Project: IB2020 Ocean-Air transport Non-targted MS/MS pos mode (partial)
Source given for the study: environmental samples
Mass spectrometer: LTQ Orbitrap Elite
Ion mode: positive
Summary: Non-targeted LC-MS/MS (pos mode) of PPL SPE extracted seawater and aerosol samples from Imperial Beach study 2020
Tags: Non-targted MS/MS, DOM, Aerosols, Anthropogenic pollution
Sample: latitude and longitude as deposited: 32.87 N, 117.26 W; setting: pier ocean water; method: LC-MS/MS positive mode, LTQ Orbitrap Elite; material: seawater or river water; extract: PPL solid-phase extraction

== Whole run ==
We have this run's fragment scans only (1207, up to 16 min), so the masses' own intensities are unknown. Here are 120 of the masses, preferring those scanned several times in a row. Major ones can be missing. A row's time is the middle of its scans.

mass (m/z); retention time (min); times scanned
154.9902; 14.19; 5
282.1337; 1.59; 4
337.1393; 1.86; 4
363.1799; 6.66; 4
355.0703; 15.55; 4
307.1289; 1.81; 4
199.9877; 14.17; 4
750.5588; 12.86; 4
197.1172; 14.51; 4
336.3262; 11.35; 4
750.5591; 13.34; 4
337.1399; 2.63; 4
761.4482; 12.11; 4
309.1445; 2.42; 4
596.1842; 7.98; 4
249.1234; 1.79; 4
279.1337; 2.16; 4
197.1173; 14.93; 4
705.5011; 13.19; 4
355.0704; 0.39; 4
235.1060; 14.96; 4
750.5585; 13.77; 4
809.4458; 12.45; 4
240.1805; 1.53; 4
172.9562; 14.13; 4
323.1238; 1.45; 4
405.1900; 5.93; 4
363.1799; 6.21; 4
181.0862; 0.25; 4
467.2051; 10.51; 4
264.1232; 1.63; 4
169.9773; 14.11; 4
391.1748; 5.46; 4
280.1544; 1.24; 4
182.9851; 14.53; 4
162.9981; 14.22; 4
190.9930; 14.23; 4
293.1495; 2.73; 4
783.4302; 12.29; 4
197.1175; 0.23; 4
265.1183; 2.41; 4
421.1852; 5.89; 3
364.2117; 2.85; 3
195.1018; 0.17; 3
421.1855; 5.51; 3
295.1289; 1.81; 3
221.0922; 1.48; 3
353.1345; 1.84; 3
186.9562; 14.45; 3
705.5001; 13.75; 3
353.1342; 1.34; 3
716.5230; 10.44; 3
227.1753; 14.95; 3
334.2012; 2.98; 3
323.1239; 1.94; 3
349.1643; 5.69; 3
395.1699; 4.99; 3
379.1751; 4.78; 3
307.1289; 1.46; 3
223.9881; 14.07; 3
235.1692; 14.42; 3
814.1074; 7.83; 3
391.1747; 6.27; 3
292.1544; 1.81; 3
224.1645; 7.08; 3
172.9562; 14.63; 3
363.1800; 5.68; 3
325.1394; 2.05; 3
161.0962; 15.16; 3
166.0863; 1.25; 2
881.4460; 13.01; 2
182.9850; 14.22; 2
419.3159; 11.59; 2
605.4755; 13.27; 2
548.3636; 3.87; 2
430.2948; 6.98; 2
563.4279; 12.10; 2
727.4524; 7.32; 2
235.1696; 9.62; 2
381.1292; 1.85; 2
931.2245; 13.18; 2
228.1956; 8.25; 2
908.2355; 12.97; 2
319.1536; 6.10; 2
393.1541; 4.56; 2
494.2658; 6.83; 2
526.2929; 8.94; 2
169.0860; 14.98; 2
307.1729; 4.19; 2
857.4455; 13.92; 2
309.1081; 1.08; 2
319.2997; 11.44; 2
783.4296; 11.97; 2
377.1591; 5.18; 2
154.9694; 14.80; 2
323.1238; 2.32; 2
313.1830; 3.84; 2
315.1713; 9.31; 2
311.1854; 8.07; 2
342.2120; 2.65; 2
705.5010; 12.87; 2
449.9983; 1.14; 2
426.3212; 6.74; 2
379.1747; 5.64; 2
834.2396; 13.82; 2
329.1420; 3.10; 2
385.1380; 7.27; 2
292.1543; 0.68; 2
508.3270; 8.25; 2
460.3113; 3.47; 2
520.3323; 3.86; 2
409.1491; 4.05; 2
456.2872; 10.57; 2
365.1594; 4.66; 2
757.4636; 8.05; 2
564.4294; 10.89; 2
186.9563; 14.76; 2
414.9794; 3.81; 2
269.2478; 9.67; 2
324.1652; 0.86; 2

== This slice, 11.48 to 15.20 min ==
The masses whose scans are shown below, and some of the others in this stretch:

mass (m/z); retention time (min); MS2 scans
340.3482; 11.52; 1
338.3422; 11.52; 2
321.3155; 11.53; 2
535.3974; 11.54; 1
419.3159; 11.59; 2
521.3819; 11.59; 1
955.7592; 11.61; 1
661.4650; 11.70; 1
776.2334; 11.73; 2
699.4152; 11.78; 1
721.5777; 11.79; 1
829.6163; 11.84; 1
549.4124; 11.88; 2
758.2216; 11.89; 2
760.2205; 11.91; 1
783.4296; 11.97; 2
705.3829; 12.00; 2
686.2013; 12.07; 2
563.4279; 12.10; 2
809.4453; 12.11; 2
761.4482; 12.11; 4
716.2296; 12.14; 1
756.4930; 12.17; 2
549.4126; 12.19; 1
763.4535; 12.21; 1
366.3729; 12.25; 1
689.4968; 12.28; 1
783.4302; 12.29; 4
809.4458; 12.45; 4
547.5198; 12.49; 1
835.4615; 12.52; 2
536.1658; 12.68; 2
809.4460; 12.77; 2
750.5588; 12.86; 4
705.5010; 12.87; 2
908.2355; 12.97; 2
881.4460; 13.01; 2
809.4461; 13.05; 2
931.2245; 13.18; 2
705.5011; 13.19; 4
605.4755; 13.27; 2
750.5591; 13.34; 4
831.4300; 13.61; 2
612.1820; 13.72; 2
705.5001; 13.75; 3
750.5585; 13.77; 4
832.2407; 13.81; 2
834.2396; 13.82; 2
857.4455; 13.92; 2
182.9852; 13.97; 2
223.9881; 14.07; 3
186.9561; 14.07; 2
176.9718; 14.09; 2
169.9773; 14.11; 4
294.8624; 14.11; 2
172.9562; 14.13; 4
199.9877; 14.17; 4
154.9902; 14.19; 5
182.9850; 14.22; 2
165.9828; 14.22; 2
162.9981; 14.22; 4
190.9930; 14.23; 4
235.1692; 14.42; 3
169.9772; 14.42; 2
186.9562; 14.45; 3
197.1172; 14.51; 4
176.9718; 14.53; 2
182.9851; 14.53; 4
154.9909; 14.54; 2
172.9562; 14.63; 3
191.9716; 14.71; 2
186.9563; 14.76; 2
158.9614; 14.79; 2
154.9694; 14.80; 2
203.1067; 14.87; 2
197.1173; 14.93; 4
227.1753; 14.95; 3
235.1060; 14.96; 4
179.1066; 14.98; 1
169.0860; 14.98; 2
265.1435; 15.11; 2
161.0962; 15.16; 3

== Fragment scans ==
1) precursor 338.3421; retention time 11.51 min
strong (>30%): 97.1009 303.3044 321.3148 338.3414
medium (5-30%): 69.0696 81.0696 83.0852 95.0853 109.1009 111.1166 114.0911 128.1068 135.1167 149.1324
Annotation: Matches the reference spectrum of FA 22:1 amide: C22H43NO, ion [M+H]+. (fatty acid amide).
Fragment ions:
  81.0696 = C6H9+
  83.0852 = C6H11+
  95.0853 = C7H11+
  97.1009 = C7H13+
  109.1009 = C8H13+
  111.1166 = C8H15+
  114.0911 = C6H12NO+
  128.1068 = C7H14NO+
  135.1167 = C10H15+
  149.1324 = C11H17+
  303.3044 = C22H39+ loss of H2O + NH3
  321.3148 = C22H41O+ loss of NH3
  338.3414 = C22H44NO+ precursor

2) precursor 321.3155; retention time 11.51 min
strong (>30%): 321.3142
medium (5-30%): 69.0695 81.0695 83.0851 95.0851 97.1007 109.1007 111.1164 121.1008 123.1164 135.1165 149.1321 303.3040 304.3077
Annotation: Comes out with scan 1, and the two masses fit one molecule, C22H43NO, as [M+H]+ there and [M+H-NH3]+ here. That would make the ion C22H41O+.
Fragment ions:
  69.0695 = C5H9+
  81.0695 = C6H9+
  83.0851 = C6H11+
  95.0851 = C7H11+
  97.1007 = C7H13+
  109.1007 = C8H13+
  111.1164 = C8H15+
  121.1008 = C9H13+
  123.1164 = C9H15+
  135.1165 = C10H15+
  149.1321 = C11H17+
  303.3040 = C22H39+ loss of H2O
  321.3142 = C22H41O+ precursor

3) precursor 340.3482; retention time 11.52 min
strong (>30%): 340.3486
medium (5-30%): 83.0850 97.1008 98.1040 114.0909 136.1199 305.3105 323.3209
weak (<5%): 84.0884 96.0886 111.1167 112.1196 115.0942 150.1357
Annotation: Neutral losses: NH3 to 323.3209, H2O + NH3 to 305.3105. By mass alone: 114.0909 C6H12NO+, 111.1167 C8H15+, 97.1008 C7H13+, 83.0850 C6H11+. No formula scored well. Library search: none.

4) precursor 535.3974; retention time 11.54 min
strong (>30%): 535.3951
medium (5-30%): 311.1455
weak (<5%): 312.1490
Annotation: Tentative composition C30H56NaO6+. (p = 0.68).
Structure candidates for C30H56O6 [M+Na]+, most likely first:
  tris(2-ethylhexyl) propane-1,2,3-tricarboxylate, CCCCC(CC)COC(=O)CC(CC(=O)OCC(CC)CCCC)C(=O)OCC(CC)CCCC (0.21)
  CCCCC(CC)COC(=O)CC(C(=O)OCC(CC)CCCC)C(C(=O)OC)C(CC)CCCC (0.03)
  none of these (0.76)
Fragment ions:
  311.1455 = C14H24NaO6+
  535.3951 = C30H56NaO6+ precursor

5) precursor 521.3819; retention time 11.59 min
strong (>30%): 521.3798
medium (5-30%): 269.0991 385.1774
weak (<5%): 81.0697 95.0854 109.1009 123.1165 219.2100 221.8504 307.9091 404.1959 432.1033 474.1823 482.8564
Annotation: By mass alone: 123.1165 C9H15+, 109.1009 C8H13+, 95.0854 C7H11+, 81.0697 C6H9+. No formula scored well. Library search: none.

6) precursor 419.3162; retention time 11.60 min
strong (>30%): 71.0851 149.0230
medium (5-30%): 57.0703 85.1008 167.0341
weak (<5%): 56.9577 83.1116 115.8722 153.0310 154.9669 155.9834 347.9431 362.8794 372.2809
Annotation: Candidate ion formulas, none certain: C26H43O4+ 0.61. Top candidate: [M+H]+ of C26H42O4. Assuming C26H43O4+: fragment formulas: 167.0341 C8H7O4+, 149.0230 C8H5O3+, 85.1008 C6H13+, 71.0851 C5H11+, 57.0703 C4H9+. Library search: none.

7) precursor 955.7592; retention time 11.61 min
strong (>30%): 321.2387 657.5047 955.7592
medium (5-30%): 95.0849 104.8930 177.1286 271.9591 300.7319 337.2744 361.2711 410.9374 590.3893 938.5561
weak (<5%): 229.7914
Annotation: Tentative composition C57H104NaO9+.
Fragment ions:
  95.0849 = C7H11+
  321.2387 = C18H34NaO3+
  361.2711 = C21H38NaO3+
  955.7592 = C57H104NaO9+ precursor

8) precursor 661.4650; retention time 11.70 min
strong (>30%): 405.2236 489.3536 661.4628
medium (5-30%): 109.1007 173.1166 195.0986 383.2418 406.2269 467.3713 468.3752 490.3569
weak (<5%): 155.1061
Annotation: Tentative composition C37H66NaO8+.
Fragment ions:
  109.1007 = C8H13+
  173.1166 = C9H17O3+
  195.0986 = C9H16NaO3+
  383.2418 = C21H35O6+
  405.2236 = C21H34NaO6+
  467.3713 = C28H51O5+
  489.3536 = C28H50NaO5+
  661.4628 = C37H66NaO8+ precursor

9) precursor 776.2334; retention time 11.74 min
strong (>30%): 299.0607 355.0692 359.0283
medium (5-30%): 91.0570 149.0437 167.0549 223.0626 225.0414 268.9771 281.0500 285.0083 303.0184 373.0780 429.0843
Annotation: Likely siloxane background ion. (p = 0.95)

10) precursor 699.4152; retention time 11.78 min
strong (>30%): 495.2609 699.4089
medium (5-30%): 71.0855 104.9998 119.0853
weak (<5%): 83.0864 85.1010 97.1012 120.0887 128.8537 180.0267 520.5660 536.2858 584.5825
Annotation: By mass alone: 119.0853 C9H11+, 97.1012 C7H13+, 85.1010 C6H13+, 71.0855 C5H11+. No formula scored well. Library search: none.

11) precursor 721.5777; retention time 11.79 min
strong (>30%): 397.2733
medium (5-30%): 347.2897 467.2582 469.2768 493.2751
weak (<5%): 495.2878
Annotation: Tentative composition C42H82NaO5S+. This ion alone may not settle the call. (p = 0.60).
Fragment ions:
  347.2897 = C21H40NaO2+
  397.2733 = C21H42NaO3S+

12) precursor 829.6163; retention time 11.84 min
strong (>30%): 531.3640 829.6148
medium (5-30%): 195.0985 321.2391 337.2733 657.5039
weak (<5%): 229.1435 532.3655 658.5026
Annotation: Tentative composition C48H86NaO9+.
Fragment ions:
  195.0985 = C9H16NaO3+
  229.1435 = C12H21O4+
  321.2391 = C18H34NaO3+
  337.2733 = C21H37O3+
  531.3640 = C30H52NaO6+
  657.5039 = C39H70NaO6+
  829.6148 = C48H86NaO9+ precursor

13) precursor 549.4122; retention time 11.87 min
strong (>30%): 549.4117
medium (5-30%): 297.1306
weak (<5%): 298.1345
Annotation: Tentative composition C31H58NaO6+. A better scan would help confirm this. (p = 0.81).
Fragment ions:
  297.1306 = C13H22NaO6+
  549.4117 = C31H58NaO6+ precursor

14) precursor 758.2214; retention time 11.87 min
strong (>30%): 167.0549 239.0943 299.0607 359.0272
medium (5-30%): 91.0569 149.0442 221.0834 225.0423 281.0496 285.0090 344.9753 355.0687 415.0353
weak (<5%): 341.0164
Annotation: Likely siloxane background ion. (p = 0.95)

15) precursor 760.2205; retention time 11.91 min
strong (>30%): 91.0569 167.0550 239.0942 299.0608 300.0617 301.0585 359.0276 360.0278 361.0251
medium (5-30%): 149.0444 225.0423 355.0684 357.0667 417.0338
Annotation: Likely siloxane background ion. (p = 0.95)

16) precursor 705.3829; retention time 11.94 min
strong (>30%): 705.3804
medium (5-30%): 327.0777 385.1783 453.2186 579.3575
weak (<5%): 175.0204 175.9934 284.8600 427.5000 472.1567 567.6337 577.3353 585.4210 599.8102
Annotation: Tentative composition C36H58NaO12+. A better scan would help confirm this.

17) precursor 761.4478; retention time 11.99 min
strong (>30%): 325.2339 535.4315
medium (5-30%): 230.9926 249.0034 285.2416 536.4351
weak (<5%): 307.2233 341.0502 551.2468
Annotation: Tentatively the lipid SQDG 28:0 (C37H70O12S, [M+Na]+). (p = 0.69).
Fragment ions:
  249.0034 = C6H10NaO7S+
  285.2416 = C17H33O3+
  307.2233 = C17H32NaO3+
  325.2339 = C17H34NaO4+
  535.4315 = C31H60NaO5+

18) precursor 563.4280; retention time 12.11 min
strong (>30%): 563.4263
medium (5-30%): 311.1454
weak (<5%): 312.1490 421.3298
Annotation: Tentative composition C32H60NaO6+. (p = 0.63).
Fragment ions:
  311.1454 = C14H24NaO6+
  421.3298 = C26H45O4+
  563.4263 = C32H60NaO6+ precursor

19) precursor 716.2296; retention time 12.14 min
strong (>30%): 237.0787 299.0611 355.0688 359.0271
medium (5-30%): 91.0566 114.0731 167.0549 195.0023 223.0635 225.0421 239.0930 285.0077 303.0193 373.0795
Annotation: Likely siloxane background ion. (p = 0.95)

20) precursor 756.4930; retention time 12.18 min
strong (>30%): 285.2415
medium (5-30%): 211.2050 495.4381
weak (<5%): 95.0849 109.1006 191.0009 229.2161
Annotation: Appears at about the same time as scan 17, and together they fit one molecule, C37H70O12S, as [M+Na]+ there and [M+NH4]+ here. SQDG 14:0_14:0, C37H70O12S, [M+NH4]+; sulfoquinovosyldiacylglycerol by its class-specific fragments. Branching and the place of the chain on the backbone are not determined.
Fragment ions:
  95.0849 = C7H11+
  211.2050 = C14H27O+
  285.2415 = C17H33O3+
  495.4381 = C31H59O4+

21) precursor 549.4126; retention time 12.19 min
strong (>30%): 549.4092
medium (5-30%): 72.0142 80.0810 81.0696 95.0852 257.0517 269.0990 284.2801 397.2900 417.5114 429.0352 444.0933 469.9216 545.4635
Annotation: Tentative composition C31H58NaO6+. A better scan would help confirm this.

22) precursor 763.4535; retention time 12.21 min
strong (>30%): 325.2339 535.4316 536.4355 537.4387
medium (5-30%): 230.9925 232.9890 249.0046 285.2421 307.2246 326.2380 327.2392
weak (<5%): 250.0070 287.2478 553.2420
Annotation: Tentative composition C37H70NaO12S+. The selected precursor is its M+2 isotope peak. (p = 0.62)

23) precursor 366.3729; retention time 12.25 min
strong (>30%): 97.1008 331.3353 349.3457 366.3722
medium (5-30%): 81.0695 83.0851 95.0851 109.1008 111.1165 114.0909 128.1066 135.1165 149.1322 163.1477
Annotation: Tentatively the lipid FA 24:1 amide (C24H47NO, [M+H]+). (p = 0.54).
Fragment ions:
  81.0695 = C6H9+
  83.0851 = C6H11+
  95.0851 = C7H11+
  97.1008 = C7H13+
  109.1008 = C8H13+
  111.1165 = C8H15+
  114.0909 = C6H12NO+
  128.1066 = C7H14NO+
  135.1165 = C10H15+
  149.1322 = C11H17+
  163.1477 = C12H19+
  331.3353 = C24H43+ loss of H2O + NH3
  349.3457 = C24H45O+ loss of NH3
  366.3722 = C24H48NO+ precursor

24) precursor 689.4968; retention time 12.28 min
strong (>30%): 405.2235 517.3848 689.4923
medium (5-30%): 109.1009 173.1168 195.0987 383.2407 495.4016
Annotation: Tentative composition C39H70NaO8+.
Fragment ions:
  109.1009 = C8H13+
  173.1168 = C9H17O3+
  195.0987 = C9H16NaO3+
  383.2407 = C21H35O6+
  405.2235 = C21H34NaO6+
  517.3848 = C30H54NaO5+
  689.4923 = C39H70NaO8+ precursor

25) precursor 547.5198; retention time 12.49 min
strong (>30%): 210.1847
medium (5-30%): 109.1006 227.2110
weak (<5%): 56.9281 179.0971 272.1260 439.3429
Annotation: Candidate ion formulas, none certain: C35H67N2O2+ 0.85. Assuming C35H67N2O2+: fragments: 227.2110 C13H27N2O+, 210.1847 C13H24NO+, 109.1006 C8H13+. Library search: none.

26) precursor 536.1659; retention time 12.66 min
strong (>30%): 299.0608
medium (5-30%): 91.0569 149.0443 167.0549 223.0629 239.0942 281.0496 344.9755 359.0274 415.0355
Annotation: Likely siloxane background ion. (p = 0.95)

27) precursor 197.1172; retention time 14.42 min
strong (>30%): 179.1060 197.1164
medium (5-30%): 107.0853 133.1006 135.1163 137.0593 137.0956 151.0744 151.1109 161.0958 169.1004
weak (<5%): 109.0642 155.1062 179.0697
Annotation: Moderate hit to Loliolide, CC1(C)CC(O)CC2(C)OC(=O)C=C12; C11H16O3 as [M+H]+. The formula is firmer than the structure. Class: Benzofurans.
Fragment ions:
  107.0853 = C8H11+ loss of C3H6O3
  109.0642 = C7H9O+ loss of C4H8O2
  133.1006 = C10H13+ loss of CH2O2 + H2O
  135.1163 = C10H15+ loss of CH2O3
  137.0593 = C8H9O2+ loss of C3H8O
  137.0956 = C9H13O+ loss of C2H4O2
  151.0744 = C9H11O2+ loss of C2H6O
  151.1109 = C10H15O+ loss of CH2O2
  161.0958 = C11H13O+ loss of 2 H2O
  179.1060 = C11H15O2+ loss of H2O
  197.1164 = C11H17O3+ precursor

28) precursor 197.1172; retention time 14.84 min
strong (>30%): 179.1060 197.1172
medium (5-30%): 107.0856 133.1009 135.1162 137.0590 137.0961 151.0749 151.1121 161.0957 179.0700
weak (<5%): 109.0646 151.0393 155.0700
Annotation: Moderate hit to Loliolide, CC1(C)CC(O)CC2(C)OC(=O)C=C12; C11H16O3 as [M+H]+. The formula is firmer than the structure. Class: Organoheterocyclic compounds / Benzofurans.
Fragment ions:
  107.0856 = C8H11+ loss of C3H6O3
  109.0646 = C7H9O+ loss of C4H8O2
  133.1009 = C10H13+ loss of CH2O2 + H2O
  135.1162 = C10H15+ loss of CH2O3
  137.0590 = C8H9O2+ loss of C3H8O
  137.0961 = C9H13O+ loss of C2H4O2
  151.0749 = C9H11O2+ loss of C2H6O
  151.1121 = C10H15O+ loss of CH2O2
  161.0957 = C11H13O+ loss of 2 H2O
  179.1060 = C11H15O2+ loss of H2O
  197.1172 = C11H17O3+ precursor

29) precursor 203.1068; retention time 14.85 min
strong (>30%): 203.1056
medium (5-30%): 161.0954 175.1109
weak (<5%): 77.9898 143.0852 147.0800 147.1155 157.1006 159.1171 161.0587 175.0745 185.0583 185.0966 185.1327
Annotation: Ion formula C13H15O2+; adduct and structure open. (p = 1.00).
Fragment ions:
  143.0852 = C11H11+ loss of C2H4O2
  147.0800 = C10H11O+ loss of C3H4O
  157.1006 = C12H13+ loss of CH2O2
  159.1171 = C12H15+ loss of CO2
  161.0587 = C10H9O2+ loss of C3H6
  161.0954 = C11H13O+ loss of C2H2O
  175.0745 = C11H11O2+ loss of C2H4
  175.1109 = C12H15O+ loss of CO
  203.1056 = C13H15O2+ precursor

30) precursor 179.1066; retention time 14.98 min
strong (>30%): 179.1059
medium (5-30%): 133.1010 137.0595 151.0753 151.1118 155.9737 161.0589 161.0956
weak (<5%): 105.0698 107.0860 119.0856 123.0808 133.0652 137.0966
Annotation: Appears at about the same time as scan 28, and together they fit one molecule, C11H16O3, as [M+H]+ there and [M+H-H2O]+ here. That would make the ion C11H15O2+.
Fragment ions:
  105.0698 = C8H9+ loss of C3H6O2
  107.0860 = C8H11+ loss of C3H4O2
  119.0856 = C9H11+ loss of C2H4O2
  123.0808 = C8H11O+ loss of C3H4O
  133.0652 = C9H9O+ loss of C2H6O
  133.1010 = C10H13+ loss of CH2O2
  137.0595 = C8H9O2+ loss of C3H6
  137.0966 = C9H13O+ loss of C2H2O
  151.0753 = C9H11O2+ loss of C2H4
  151.1118 = C10H15O+ loss of CO
  161.0956 = C11H13O+ loss of H2O
  179.1059 = C11H15O2+ precursor

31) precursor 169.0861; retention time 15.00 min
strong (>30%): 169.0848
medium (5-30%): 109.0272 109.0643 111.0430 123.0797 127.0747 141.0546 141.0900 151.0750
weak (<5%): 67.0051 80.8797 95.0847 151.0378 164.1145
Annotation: Ion C9H13O3+, likely [M+H]+ of C9H12O3; structure open. (p = 0.84).
Structure candidates for C9H12O3 [M+H]+, most likely first:
  3-methyl-2-(3-oxobutyl)-2H-furan-5-one, CC(=O)CCC1OC(=O)C=C1C (0.11)
  3,5-dimethyl-5-(2-oxopropyl)furan-2-one, CC(=O)CC1(C)C=C(C)C(=O)O1 (0.04)
  8-oxaspiro[4.5]decane-7,9-dione, O=C1CC2(CCCC2)CC(=O)O1 (0.03)
  none of these (0.82)
Fragment ions:
  95.0847 = C7H11+ loss of C2H2O3
  109.0272 = C6H5O2+ loss of C3H8O
  109.0643 = C7H9O+ loss of C2H4O2
  111.0430 = C6H7O2+ loss of C3H6O
  123.0797 = C8H11O+ loss of CH2O2
  127.0747 = C7H11O2+ loss of C2H2O
  141.0546 = C7H9O3+ loss of C2H4
  141.0900 = C8H13O2+ loss of CO
  151.0750 = C9H11O2+ loss of H2O
  169.0848 = C9H13O3+ precursor

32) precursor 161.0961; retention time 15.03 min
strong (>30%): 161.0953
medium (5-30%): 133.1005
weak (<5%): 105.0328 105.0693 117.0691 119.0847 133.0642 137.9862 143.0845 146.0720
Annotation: Ion formula C11H13O+; adduct and structure open. Possibly formed in the source. (p = 1.00).
Fragment ions:
  105.0328 = C7H5O+ loss of C4H8
  105.0693 = C8H9+ loss of C3H4O
  117.0691 = C9H9+ loss of C2H4O
  119.0847 = C9H11+ loss of C2H2O
  133.0642 = C9H9O+ loss of C2H4
  133.1005 = C10H13+ loss of CO
  143.0845 = C11H11+ loss of H2O
  146.0720 = C10H10O+•
  161.0953 = C11H13O+ precursor

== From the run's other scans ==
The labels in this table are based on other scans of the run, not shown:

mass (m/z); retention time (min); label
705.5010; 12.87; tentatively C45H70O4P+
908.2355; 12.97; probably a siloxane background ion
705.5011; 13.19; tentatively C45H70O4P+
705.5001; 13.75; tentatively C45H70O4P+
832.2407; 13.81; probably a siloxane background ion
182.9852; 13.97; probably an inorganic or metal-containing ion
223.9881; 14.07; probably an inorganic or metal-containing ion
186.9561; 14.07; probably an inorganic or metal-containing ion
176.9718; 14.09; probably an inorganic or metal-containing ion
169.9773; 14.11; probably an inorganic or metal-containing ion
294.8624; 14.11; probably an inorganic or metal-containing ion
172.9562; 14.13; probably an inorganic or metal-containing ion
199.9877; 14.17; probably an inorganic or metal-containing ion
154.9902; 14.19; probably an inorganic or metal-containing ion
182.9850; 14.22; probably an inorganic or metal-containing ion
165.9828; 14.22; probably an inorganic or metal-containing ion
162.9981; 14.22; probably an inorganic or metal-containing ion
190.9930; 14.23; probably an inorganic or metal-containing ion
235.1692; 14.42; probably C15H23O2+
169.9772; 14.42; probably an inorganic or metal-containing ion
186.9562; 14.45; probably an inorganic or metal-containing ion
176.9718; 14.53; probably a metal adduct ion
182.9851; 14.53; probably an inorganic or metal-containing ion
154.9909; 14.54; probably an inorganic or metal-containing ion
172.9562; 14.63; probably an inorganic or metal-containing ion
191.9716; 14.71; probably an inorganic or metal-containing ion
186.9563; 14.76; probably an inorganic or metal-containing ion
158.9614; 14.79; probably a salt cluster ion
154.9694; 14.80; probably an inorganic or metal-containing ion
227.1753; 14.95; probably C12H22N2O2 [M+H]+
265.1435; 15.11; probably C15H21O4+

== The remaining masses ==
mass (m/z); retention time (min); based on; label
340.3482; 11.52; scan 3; unassigned
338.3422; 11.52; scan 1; putatively FA 22:1 amide, C22H43NO [M+H]+, usually a lab contaminant
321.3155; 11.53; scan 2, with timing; probably [M+H-NH3]+ of the molecule that gives 338.3422 (putatively FA 22:1 amide), usually a lab contaminant
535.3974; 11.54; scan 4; tentatively C30H56NaO6+
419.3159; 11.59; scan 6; unassigned
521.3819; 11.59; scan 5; unassigned
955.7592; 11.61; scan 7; tentatively C57H104NaO9+
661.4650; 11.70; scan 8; tentatively C37H66NaO8+
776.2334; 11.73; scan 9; probably a siloxane background ion
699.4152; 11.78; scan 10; unassigned
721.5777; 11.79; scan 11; tentatively C42H82NaO5S+
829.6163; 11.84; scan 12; tentatively C48H86NaO9+
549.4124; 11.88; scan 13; tentatively C31H58NaO6+
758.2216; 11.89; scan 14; probably a siloxane background ion
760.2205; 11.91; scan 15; probably a siloxane background ion
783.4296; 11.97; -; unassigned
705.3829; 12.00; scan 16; tentatively C36H58NaO12+
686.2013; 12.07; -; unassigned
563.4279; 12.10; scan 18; tentatively C32H60NaO6+
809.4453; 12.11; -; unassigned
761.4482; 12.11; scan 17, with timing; probably [M+Na]+ of the molecule that gives 756.4930 (SQDG 14:0_14:0)
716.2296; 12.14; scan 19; probably a siloxane background ion
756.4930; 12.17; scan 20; SQDG 14:0_14:0, C37H70O12S [M+NH4]+
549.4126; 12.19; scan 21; tentatively C31H58NaO6+
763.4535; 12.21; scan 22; perhaps an isotope peak of C37H70NaO12S+
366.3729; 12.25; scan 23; tentatively FA 24:1 amide, C24H47NO [M+H]+, usually a lab contaminant
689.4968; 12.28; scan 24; tentatively C39H70NaO8+
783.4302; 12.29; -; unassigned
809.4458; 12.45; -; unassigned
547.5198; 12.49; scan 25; unassigned
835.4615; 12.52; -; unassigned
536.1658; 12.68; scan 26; probably a siloxane background ion
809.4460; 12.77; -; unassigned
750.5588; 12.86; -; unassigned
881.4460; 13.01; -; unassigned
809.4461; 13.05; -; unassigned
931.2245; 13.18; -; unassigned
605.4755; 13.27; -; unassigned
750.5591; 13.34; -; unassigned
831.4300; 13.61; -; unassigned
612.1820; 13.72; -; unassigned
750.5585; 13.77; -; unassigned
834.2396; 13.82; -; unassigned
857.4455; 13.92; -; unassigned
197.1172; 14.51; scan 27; tentatively Loliolide or an isomer, C11H16O3 [M+H]+
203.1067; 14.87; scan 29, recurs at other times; C13H15O2+ (perhaps background, or a peak's tail)
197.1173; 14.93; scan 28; tentatively Loliolide or an isomer, C11H16O3 [M+H]+
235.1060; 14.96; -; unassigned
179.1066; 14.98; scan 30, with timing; probably [M+H-H2O]+ of the molecule that gives 197.1173 (tentatively Loliolide or an isomer)
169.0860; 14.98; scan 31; probably C9H12O3 [M+H]+
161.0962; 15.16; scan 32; C11H13O+

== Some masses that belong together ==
- At 11.52 min, 2 masses probably come from one molecule, putatively FA 22:1 amide (C22H43NO), usually a lab contaminant: 338.3422 [M+H]+ and 321.3155 [M+H-NH3]+.
- At 12.17 min, 2 masses probably come from one molecule, SQDG 14:0_14:0 (C37H70O12S): 756.4930 [M+NH4]+ and 761.4482 [M+Na]+.
- At 14.93 min, 2 masses probably come from one molecule, tentatively Loliolide or an isomer (C11H16O3): 197.1173 [M+H]+ and 179.1066 [M+H-H2O]+.